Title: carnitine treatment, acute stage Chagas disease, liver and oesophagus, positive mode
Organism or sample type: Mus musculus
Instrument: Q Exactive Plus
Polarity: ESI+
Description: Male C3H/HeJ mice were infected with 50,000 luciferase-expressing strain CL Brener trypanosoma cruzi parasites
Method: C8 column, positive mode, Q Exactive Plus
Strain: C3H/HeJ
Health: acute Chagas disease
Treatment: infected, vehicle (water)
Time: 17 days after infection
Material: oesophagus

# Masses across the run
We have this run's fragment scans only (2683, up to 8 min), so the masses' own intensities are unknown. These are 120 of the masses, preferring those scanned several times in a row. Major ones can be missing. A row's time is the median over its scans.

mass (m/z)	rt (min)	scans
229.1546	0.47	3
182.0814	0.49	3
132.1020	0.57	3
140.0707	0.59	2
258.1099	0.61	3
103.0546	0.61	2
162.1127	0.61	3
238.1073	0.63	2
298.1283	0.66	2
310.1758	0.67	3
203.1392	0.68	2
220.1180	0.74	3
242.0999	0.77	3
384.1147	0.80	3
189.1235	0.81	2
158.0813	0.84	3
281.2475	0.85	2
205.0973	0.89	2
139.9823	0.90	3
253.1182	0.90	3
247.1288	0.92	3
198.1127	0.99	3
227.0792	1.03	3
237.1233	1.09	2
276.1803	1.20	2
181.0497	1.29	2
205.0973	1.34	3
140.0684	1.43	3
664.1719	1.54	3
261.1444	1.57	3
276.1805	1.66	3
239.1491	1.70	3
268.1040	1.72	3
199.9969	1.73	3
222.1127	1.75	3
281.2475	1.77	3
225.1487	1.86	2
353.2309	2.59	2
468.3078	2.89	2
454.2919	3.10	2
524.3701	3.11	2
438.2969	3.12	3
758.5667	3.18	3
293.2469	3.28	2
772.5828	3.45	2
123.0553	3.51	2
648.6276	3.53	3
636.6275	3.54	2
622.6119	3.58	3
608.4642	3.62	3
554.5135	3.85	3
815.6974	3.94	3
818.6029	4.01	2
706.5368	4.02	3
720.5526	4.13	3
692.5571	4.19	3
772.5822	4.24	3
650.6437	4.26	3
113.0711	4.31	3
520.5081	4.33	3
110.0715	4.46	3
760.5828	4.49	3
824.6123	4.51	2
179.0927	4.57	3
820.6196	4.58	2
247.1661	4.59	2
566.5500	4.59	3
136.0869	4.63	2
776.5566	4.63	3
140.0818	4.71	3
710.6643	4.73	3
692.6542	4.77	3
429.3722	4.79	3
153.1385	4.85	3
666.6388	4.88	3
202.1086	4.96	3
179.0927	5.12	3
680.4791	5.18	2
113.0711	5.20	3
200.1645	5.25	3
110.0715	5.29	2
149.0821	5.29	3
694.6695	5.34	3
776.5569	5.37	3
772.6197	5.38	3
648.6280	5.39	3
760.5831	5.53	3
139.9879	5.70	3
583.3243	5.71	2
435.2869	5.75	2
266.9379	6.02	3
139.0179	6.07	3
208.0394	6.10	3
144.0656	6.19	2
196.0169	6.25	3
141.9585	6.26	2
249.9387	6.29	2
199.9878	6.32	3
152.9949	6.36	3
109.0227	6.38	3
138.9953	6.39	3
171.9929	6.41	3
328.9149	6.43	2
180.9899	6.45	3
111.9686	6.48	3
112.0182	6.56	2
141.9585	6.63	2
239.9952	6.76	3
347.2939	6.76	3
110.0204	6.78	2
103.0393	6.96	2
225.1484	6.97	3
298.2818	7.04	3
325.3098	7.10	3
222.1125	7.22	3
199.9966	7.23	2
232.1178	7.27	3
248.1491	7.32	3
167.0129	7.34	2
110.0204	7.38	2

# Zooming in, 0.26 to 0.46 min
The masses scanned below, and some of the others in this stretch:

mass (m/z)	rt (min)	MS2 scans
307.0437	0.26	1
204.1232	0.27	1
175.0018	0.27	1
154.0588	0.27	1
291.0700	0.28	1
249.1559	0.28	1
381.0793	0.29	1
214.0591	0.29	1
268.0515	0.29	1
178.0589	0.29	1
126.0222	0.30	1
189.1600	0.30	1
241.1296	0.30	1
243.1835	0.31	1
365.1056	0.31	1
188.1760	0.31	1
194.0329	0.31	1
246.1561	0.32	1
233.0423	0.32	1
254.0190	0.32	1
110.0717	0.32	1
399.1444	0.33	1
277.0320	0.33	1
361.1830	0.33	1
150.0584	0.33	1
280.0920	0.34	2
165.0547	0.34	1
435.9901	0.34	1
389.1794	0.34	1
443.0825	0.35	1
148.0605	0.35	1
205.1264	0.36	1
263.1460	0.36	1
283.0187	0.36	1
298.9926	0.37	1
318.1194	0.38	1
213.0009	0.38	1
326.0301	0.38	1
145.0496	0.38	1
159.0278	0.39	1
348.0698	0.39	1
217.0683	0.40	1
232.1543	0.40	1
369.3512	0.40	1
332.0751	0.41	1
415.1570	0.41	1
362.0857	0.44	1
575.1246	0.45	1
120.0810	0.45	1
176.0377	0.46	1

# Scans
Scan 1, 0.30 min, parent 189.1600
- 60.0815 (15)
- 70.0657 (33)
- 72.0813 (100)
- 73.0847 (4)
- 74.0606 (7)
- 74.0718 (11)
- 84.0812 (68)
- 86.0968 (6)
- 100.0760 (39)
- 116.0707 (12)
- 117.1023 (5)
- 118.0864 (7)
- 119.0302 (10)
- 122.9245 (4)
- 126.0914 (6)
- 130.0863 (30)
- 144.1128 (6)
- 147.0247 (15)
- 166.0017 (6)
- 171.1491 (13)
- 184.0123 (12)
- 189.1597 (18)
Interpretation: The ion is C9H21N2O2+. Estimated probability 1.00.
Assigned peaks: 189.1597 = precursor; 171.1491 = C9H19N2O+; 130.0863 = C6H12NO2+; 126.0914 = C7H12NO+; 118.0864 = C5H12NO2+; 117.1023 = C5H13N2O+; 116.0707 = C5H10NO2+; 100.0760 = C5H10NO+; 86.0968 = C5H12N+; 84.0812 = C5H10N+; 74.0606 = C3H8NO+; 72.0813 = C4H10N+; 70.0657 = C4H8N+; 60.0815 = C3H10N+

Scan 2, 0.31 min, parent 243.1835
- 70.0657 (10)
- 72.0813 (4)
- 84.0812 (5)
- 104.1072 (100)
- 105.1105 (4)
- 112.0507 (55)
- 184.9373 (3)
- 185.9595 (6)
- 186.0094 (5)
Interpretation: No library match. No formula scored well. By mass alone: 112.0507 C4H6N3O+, 104.1072 C5H14NO+, 70.0657 C4H8N+.

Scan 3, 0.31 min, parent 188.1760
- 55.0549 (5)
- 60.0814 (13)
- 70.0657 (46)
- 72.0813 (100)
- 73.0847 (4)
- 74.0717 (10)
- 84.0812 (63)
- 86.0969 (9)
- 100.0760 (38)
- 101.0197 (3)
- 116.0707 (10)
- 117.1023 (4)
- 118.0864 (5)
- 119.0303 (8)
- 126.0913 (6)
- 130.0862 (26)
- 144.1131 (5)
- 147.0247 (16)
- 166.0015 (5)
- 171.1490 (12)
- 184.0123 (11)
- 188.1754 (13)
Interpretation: C9H22N3O+; most likely C9H21N3O as [M+H]+. No structure assigned. Estimated probability 0.92.
Candidates for C9H21N3O [M+H]+, with the chance of each: N1-Acetylspermidine, CC(=O)NCCCNCCCCN (19%); other (81%)
Assigned peaks: 188.1754 = precursor; 171.1490 = C9H19N2O+; 144.1131 = C6H14N3O+; 100.0760 = C5H10NO+; 86.0969 = C5H12N+; 84.0812 = C5H10N+; 72.0813 = C4H10N+; 70.0657 = C4H8N+; 60.0814 = C3H10N+; 55.0549 = C4H7+

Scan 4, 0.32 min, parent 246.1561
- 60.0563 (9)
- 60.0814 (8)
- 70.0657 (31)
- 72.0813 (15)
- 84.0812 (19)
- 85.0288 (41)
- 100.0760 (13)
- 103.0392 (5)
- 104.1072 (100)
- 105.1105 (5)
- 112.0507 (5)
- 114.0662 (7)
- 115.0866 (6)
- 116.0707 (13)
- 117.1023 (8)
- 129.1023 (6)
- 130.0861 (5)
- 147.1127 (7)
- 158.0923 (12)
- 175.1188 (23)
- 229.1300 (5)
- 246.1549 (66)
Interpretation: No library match. Tentative formulas, best first: C9H20N5O3+ 0.88. If right, neutral C9H19N5O3, [M+H]+. Assuming C9H20N5O3+: assigned ions: 229.1300 C9H17N4O3+, 175.1188 C6H15N4O2+, 158.0923 C6H12N3O2+, 147.1127 C6H15N2O2+, 130.0861 C6H12NO2+, 129.1023 C6H13N2O+, 117.1023 C5H13N2O+, 116.0707 C5H10NO2+, 115.0866 C5H11N2O+, 114.0662 C4H8N3O+, 112.0507 C4H6N3O+, 104.1072 C5H14NO+, 103.0392 C4H7O3+, 100.0760 C5H10NO+, 85.0288 C4H5O2+, 84.0812 C5H10N+, 72.0813 C4H10N+, 70.0657 C4H8N+, 60.0814 C3H10N+.

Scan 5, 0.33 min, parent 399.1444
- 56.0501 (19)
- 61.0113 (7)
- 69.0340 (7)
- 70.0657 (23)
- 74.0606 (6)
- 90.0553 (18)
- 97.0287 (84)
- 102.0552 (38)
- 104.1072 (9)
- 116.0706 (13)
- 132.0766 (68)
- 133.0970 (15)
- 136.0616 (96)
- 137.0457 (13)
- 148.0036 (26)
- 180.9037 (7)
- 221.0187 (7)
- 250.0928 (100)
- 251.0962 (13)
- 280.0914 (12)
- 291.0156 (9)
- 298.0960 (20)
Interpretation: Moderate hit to S-adenosyl-L-methionine, C(C[S+](C)CC1OC(n2cnc3c(N)ncnc32)C(O)C1O)C(N)C(=O)O; C15H23N6O5S as [M]+. The formula is firmer than the structure.
Assigned peaks: 298.0960 = C11H16N5O3S+; 250.0928 = C10H12N5O3+; 102.0552 = C4H8NO2+; 97.0287 = C5H5O2+; 74.0606 = C3H8NO+; 69.0340 = C4H5O+; 61.0113 = C2H5S+; 56.0501 = C3H6N+

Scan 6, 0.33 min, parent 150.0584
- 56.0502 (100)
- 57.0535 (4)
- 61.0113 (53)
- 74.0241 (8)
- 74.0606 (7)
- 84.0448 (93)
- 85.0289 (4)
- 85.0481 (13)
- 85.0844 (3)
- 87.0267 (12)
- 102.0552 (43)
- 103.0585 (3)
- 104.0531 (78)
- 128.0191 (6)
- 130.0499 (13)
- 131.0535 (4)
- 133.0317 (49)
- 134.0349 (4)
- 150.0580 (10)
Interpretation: Putatively Methionine (C5H11NO2S, [M+H]+): CSCCC(N)C(=O)O.
Assigned peaks: 150.0580 = precursor; 133.0317 = C5H9O2S+; 104.0531 = C4H10NS+; 102.0552 = C4H8NO2+; 87.0267 = C4H7S+; 85.0289 = C4H5O2+; 84.0448 = C4H6NO+; 74.0606 = C3H8NO+; 74.0241 = C2H4NO2+; 61.0113 = C2H5S+; 56.0502 = C3H6N+

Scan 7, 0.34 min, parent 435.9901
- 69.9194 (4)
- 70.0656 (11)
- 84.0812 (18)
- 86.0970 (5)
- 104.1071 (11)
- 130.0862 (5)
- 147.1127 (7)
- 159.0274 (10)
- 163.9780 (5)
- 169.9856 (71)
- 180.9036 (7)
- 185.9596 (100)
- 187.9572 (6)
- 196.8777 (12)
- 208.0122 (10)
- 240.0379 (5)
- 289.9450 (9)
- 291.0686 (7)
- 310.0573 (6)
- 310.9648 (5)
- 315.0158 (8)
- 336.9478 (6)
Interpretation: Likely inorganic or metal-containing ion. Estimated probability 0.80.

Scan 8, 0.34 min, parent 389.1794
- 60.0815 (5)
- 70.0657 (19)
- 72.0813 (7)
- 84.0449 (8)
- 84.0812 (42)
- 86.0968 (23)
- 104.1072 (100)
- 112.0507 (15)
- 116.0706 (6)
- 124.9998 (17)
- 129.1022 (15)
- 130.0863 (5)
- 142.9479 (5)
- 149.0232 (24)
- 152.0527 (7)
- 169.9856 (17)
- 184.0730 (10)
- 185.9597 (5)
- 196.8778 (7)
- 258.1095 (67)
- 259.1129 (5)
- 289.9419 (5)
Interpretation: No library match. No formula scored well. By mass alone: 116.0706 C5H10NO2+, 112.0507 C4H6N3O+, 104.1072 C5H14NO+, 86.0968 C5H12N+, 84.0812 C5H10N+, 84.0449 C4H6NO+, 72.0813 C4H10N+, 70.0657 C4H8N+, 60.0815 C3H10N+.

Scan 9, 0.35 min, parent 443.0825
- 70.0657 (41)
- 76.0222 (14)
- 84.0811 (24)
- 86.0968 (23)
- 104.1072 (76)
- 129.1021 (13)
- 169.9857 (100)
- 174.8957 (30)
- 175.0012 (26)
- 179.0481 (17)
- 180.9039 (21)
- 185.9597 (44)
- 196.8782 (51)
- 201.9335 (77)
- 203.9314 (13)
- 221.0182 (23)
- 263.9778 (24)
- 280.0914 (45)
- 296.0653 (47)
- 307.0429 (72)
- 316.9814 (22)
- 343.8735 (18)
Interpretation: Likely inorganic or metal-containing ion. A better scan would help confirm this. Estimated probability 0.77.

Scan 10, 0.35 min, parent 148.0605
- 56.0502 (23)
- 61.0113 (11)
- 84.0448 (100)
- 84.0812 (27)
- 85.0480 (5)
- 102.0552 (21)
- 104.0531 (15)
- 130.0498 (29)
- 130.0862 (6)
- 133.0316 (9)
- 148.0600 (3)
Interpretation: The ion is C5H10NO4+. Estimated probability 1.00.
Assigned peaks: 148.0600 = precursor; 130.0498 = C5H8NO3+; 102.0552 = C4H8NO2+; 84.0448 = C4H6NO+; 56.0502 = C3H6N+

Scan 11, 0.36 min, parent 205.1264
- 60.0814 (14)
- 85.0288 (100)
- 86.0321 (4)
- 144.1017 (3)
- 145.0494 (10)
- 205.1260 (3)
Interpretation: The ion is C9H18NO4+. The selected precursor is its M+1 isotope peak. Estimated probability 0.92.

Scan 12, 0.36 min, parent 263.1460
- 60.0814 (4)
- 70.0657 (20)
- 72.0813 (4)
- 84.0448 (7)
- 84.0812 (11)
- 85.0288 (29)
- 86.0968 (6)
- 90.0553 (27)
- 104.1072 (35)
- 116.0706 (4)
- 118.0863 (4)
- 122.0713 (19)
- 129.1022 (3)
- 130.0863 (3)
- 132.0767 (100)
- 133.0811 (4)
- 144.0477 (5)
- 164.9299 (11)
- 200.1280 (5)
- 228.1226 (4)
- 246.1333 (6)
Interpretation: The ion is C8H19N6O4+. A better scan would help confirm this. Estimated probability 0.96.
Assigned peaks: 132.0767 = C4H10N3O2+; 122.0713 = C6H8N3+; 118.0863 = C5H12NO2+; 116.0706 = C5H10NO2+; 104.1072 = C5H14NO+; 90.0553 = C3H8NO2+; 86.0968 = C5H12N+; 85.0288 = C4H5O2+; 84.0812 = C5H10N+; 84.0448 = C4H6NO+; 72.0813 = C4H10N+; 70.0657 = C4H8N+; 60.0814 = C3H10N+

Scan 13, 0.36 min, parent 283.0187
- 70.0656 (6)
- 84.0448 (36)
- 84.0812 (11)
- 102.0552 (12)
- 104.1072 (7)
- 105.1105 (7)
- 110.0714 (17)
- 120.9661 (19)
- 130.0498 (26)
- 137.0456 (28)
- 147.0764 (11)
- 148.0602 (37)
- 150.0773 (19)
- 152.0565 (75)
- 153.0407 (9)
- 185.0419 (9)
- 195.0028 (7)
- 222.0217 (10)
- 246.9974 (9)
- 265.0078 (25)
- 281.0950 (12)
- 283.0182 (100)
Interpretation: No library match. No formula scored well. Mass differences fit 2 H2O to 246.9974, H3PO4 to 185.0419, C6H10O5 to 120.9661. By mass alone: 70.0656 C4H8N+.

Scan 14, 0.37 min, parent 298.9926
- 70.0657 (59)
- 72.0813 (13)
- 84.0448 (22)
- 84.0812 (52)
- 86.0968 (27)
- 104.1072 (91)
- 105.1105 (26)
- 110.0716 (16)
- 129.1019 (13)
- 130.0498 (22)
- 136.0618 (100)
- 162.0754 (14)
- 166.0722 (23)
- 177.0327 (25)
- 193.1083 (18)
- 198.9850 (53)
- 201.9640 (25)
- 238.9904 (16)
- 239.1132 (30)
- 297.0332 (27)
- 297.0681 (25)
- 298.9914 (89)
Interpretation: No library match. No formula scored well. By mass alone: 86.0968 C5H12N+, 84.0812 C5H10N+, 84.0448 C4H6NO+, 72.0813 C4H10N+, 70.0657 C4H8N+.

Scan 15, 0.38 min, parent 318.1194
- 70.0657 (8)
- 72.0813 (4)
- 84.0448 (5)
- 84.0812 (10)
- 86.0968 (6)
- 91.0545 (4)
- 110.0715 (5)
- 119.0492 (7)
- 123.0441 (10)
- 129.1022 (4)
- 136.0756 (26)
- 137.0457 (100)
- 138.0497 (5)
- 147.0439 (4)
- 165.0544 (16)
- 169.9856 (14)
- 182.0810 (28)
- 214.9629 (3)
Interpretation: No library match. Tentative formulas, best first: C14H16N5O4+ 0.31. By mass alone: 110.0715 C5H8N3+, 86.0968 C5H12N+, 84.0812 C5H10N+, 70.0657 C4H8N+.

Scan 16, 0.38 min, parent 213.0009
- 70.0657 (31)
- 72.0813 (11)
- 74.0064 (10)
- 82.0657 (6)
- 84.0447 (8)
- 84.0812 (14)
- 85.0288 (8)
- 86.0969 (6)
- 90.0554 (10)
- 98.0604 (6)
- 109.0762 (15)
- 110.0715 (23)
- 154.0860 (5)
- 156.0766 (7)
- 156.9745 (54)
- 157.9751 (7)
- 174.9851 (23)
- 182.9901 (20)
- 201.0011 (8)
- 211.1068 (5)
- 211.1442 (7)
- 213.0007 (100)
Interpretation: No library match. No formula scored well. Mass differences fit CH2O to 182.9901. By mass alone: 85.0288 C4H5O2+.

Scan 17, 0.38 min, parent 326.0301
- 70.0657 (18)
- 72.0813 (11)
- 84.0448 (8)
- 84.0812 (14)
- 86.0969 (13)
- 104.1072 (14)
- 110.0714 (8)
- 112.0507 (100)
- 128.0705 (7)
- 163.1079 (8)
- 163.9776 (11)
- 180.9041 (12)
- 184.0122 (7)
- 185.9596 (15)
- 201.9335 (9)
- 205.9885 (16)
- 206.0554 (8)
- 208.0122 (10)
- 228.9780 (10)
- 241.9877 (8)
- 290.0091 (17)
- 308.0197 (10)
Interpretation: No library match. Tentative formulas, best first: C10H14Cl2N3O5+ 0.18. Mass differences fit 2 H2O to 290.0091, C6H10O5 to 163.9776. By mass alone: 112.0507 C4H6N3O+, 110.0714 C5H8N3+, 104.1072 C5H14NO+, 86.0969 C5H12N+, 84.0812 C5H10N+, 84.0448 C4H6NO+, 72.0813 C4H10N+, 70.0657 C4H8N+.

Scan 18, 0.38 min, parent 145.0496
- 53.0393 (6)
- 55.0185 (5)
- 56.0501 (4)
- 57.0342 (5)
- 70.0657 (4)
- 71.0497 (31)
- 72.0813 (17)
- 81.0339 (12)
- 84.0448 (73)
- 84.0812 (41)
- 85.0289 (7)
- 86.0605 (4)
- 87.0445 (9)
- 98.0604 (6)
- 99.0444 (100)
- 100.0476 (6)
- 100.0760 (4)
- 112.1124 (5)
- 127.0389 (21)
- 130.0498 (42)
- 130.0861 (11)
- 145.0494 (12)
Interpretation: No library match. No formula scored well. Mass differences fit H2O to 127.0389, CH2O2 to 99.0444, CH2O2 + H2O to 81.0339, C2H2O3 to 71.0497. By mass alone: 99.0444 C5H7O2+, 87.0445 C4H7O2+, 85.0289 C4H5O2+, 84.0448 C4H6NO+, 81.0339 C5H5O+, 71.0497 C4H7O+, 53.0393 C4H5+.

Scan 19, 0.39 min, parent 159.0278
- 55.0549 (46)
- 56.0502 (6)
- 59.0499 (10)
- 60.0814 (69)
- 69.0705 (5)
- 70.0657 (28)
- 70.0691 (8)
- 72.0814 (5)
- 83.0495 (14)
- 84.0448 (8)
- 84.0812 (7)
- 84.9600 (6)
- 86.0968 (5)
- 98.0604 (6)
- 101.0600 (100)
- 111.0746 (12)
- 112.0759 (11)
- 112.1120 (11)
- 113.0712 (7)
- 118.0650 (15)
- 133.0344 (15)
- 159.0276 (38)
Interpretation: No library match. No formula scored well. By mass alone: 83.0495 C5H7O+, 59.0499 C3H7O+, 55.0549 C4H7+.

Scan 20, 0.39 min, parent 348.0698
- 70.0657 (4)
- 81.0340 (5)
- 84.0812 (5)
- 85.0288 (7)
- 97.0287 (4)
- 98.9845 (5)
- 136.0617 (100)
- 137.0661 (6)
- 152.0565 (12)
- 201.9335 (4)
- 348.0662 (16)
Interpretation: Tentative: 3'-AMP (C10H14N5O7P, [M+H]+), Nc1ncnc2c1ncn2C1OC(CO)C(OP(=O)(O)O)C1O, or a close isomer. Could also be adenosine 5'-monophosphate (Nc1ncnc2c1ncn2C1OC(COP(=O)(O)O)C(O)C1O).
Assigned peaks: 98.9845 = H4O4P+; 97.0287 = C5H5O2+; 85.0288 = C4H5O2+

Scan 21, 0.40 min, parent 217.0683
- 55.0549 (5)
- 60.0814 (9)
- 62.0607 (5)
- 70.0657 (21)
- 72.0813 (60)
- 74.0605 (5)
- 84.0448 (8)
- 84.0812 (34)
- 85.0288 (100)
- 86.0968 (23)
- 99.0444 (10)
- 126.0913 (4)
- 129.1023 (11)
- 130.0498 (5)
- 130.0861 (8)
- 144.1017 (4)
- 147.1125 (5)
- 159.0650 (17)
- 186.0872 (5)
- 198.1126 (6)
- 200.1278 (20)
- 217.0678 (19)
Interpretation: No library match. No formula scored well. By mass alone: 84.0448 C4H6NO+, 74.0605 C3H8NO+, 70.0657 C4H8N+, 55.0549 C4H7+.

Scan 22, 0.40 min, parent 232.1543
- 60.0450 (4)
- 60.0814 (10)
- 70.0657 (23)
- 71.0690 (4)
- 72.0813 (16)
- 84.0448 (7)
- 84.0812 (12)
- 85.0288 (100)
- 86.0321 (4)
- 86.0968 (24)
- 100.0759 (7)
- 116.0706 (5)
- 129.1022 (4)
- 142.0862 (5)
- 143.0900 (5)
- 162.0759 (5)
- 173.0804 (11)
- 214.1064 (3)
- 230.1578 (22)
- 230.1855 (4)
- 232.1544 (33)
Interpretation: Fragments are those of a acylcarnitine. Mass fits CAR 4:0, C11H21NO4, as [M+H]+. The spectrum gives chain length, not branching or attachment site.
Assigned peaks: 232.1544 = precursor; 173.0804 = C8H13O4+; 162.0759 = C6H12NO4+; 142.0862 = C7H12NO2+; 116.0706 = C5H10NO2+; 100.0759 = C5H10NO+; 86.0968 = C5H12N+; 85.0288 = C4H5O2+; 84.0812 = C5H10N+; 84.0448 = C4H6NO+; 72.0813 = C4H10N+; 70.0657 = C4H8N+; 60.0814 = C3H10N+

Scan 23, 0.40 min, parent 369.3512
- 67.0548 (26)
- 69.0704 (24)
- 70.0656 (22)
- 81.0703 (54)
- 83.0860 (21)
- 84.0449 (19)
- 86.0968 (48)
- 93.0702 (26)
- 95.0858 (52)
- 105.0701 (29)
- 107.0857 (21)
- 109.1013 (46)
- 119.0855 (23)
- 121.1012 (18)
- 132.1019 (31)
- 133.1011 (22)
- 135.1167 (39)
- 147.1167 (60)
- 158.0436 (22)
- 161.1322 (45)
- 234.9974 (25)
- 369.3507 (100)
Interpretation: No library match. No formula scored well. By mass alone: 161.1322 C12H17+, 147.1167 C11H15+, 135.1167 C10H15+, 133.1011 C10H13+, 121.1012 C9H13+, 119.0855 C9H11+, 109.1013 C8H13+, 107.0857 C8H11+, 105.0701 C8H9+, 95.0858 C7H11+, 93.0702 C7H9+, 86.0968 C5H12N+, 84.0449 C4H6NO+, 83.0860 C6H11+, 81.0703 C6H9+, 70.0656 C4H8N+, 69.0704 C5H9+, 67.0548 C5H7+.

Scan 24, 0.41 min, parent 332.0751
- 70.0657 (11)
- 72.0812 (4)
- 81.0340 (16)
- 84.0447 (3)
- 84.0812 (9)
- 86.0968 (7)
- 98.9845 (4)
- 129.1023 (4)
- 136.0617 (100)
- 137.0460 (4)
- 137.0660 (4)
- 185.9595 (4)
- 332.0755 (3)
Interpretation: [M+H]+ of C10H14N5O6P, probably Deoxyadenosine monophosphate, Nc1ncnc2c1ncn2C1CC(O)C(COP(=O)(O)O)O1. Estimated probability 0.84.
Candidates for C10H14N5O6P [M+H]+, with the chance of each: Deoxyadenosine monophosphate, Nc1ncnc2c1ncn2C1CC(O)C(COP(=O)(O)O)O1 (84%); other (16%)
Assigned peaks: 332.0755 = precursor; 136.0617 = C5H6N5+ protonated adenine; 129.1023 = C6H13N2O+; 86.0968 = C5H12N+; 84.0812 = C5H10N+; 81.0340 = C5H5O+; 70.0657 = C4H8N+

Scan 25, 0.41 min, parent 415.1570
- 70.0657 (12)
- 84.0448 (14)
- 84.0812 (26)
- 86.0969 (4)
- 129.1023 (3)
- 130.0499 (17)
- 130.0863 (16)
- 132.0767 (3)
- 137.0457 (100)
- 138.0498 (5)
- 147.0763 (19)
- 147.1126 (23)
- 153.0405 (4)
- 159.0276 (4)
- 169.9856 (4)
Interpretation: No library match. Tentative formulas, best first: C15H23N6O8+ 0.27. By mass alone: 147.1126 C6H15N2O2+, 147.0763 C5H11N2O3+, 130.0499 C5H8NO3+, 84.0812 C5H10N+, 84.0448 C4H6NO+, 70.0657 C4H8N+.

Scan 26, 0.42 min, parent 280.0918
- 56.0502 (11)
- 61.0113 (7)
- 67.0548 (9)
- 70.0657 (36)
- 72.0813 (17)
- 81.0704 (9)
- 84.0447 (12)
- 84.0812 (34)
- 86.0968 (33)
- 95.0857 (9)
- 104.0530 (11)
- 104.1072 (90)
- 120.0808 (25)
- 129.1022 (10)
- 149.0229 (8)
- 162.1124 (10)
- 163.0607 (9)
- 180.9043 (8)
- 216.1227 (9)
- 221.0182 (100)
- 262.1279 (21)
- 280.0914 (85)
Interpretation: [M+Na]+ of C8H20NO6P; best candidate, uncertain: Glycero-3-phosphocholine, C[N+](C)(C)CCOP(=O)([O-])OCC(O)CO. Estimated probability 0.50.
Candidates for C8H20NO6P [M+Na]+, with the chance of each: Glycero-3-phosphocholine, C[N+](C)(C)CCOP(=O)([O-])OCC(O)CO (50%); beta-glycerylphosphocholine, C[N+](C)(C)CCOP(=O)([O-])OC(CO)CO (5%); other (45%)
Assigned peaks: 280.0914 = precursor; 221.0182 = C5H11NaO6P+; 162.1124 = C7H16NO3+; 120.0808 = C8H10N+; 104.1072 = C5H14NO+; 95.0857 = C7H11+; 86.0968 = C5H12N+; 84.0812 = C5H10N+; 84.0447 = C4H6NO+; 81.0704 = C6H9+; 72.0813 = C4H10N+; 70.0657 = C4H8N+; 67.0548 = C5H7+; 56.0502 = C3H6N+

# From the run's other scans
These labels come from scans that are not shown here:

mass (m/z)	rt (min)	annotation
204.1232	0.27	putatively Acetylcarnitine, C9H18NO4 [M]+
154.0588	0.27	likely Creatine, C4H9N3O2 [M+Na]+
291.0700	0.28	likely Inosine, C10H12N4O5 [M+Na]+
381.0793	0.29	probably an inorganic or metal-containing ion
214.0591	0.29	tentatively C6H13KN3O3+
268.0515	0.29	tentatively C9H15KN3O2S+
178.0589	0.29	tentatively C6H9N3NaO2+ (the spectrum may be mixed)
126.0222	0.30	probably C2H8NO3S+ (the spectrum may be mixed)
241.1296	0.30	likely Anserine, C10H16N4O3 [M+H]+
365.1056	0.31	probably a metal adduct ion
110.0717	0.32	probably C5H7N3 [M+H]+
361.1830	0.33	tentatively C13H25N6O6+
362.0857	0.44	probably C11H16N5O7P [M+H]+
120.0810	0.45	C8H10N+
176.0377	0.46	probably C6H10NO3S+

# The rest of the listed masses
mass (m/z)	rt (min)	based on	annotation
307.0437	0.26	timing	probably [M+K]+ of the molecule that gives 291.0700 (likely Inosine)
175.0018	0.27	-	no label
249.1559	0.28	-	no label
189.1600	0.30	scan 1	C9H21N2O2+
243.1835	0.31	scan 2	no label
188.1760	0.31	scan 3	probably C9H21N3O [M+H]+
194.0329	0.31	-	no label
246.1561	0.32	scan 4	no label
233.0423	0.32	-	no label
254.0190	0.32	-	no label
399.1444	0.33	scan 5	tentatively S-adenosyl-L-methionine or an isomer, C15H23N6O5S [M]+
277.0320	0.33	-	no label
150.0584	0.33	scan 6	putatively Methionine, C5H11NO2S [M+H]+
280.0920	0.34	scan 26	tentatively Glycero-3-phosphocholine, C8H20NO6P [M+Na]+
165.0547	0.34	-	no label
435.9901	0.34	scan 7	probably an inorganic or metal-containing ion
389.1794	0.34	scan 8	no label
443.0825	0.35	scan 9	probably an inorganic or metal-containing ion
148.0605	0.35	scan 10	C5H10NO4+
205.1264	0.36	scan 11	perhaps an isotope peak of C9H18NO4+
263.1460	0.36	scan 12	probably C8H19N6O4+
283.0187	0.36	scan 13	no label
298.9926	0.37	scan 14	no label
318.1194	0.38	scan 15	no label
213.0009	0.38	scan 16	no label
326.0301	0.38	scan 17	no label
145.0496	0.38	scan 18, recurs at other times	no label (perhaps background, or a peak's tail)
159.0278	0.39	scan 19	no label
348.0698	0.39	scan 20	tentatively 3'-AMP or an isomer, C10H14N5O7P [M+H]+
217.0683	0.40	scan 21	no label
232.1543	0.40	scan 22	CAR 4:0, C11H21NO4 [M+H]+
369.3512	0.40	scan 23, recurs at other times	no label (perhaps background, or a peak's tail)
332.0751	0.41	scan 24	likely Deoxyadenosine monophosphate, C10H14N5O6P [M+H]+
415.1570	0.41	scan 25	no label
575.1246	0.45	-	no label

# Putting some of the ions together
- At 0.28 min, 2 masses probably come from one molecule, likely Inosine (C10H12N4O5): 291.0700 [M+Na]+ and 307.0437 [M+K]+.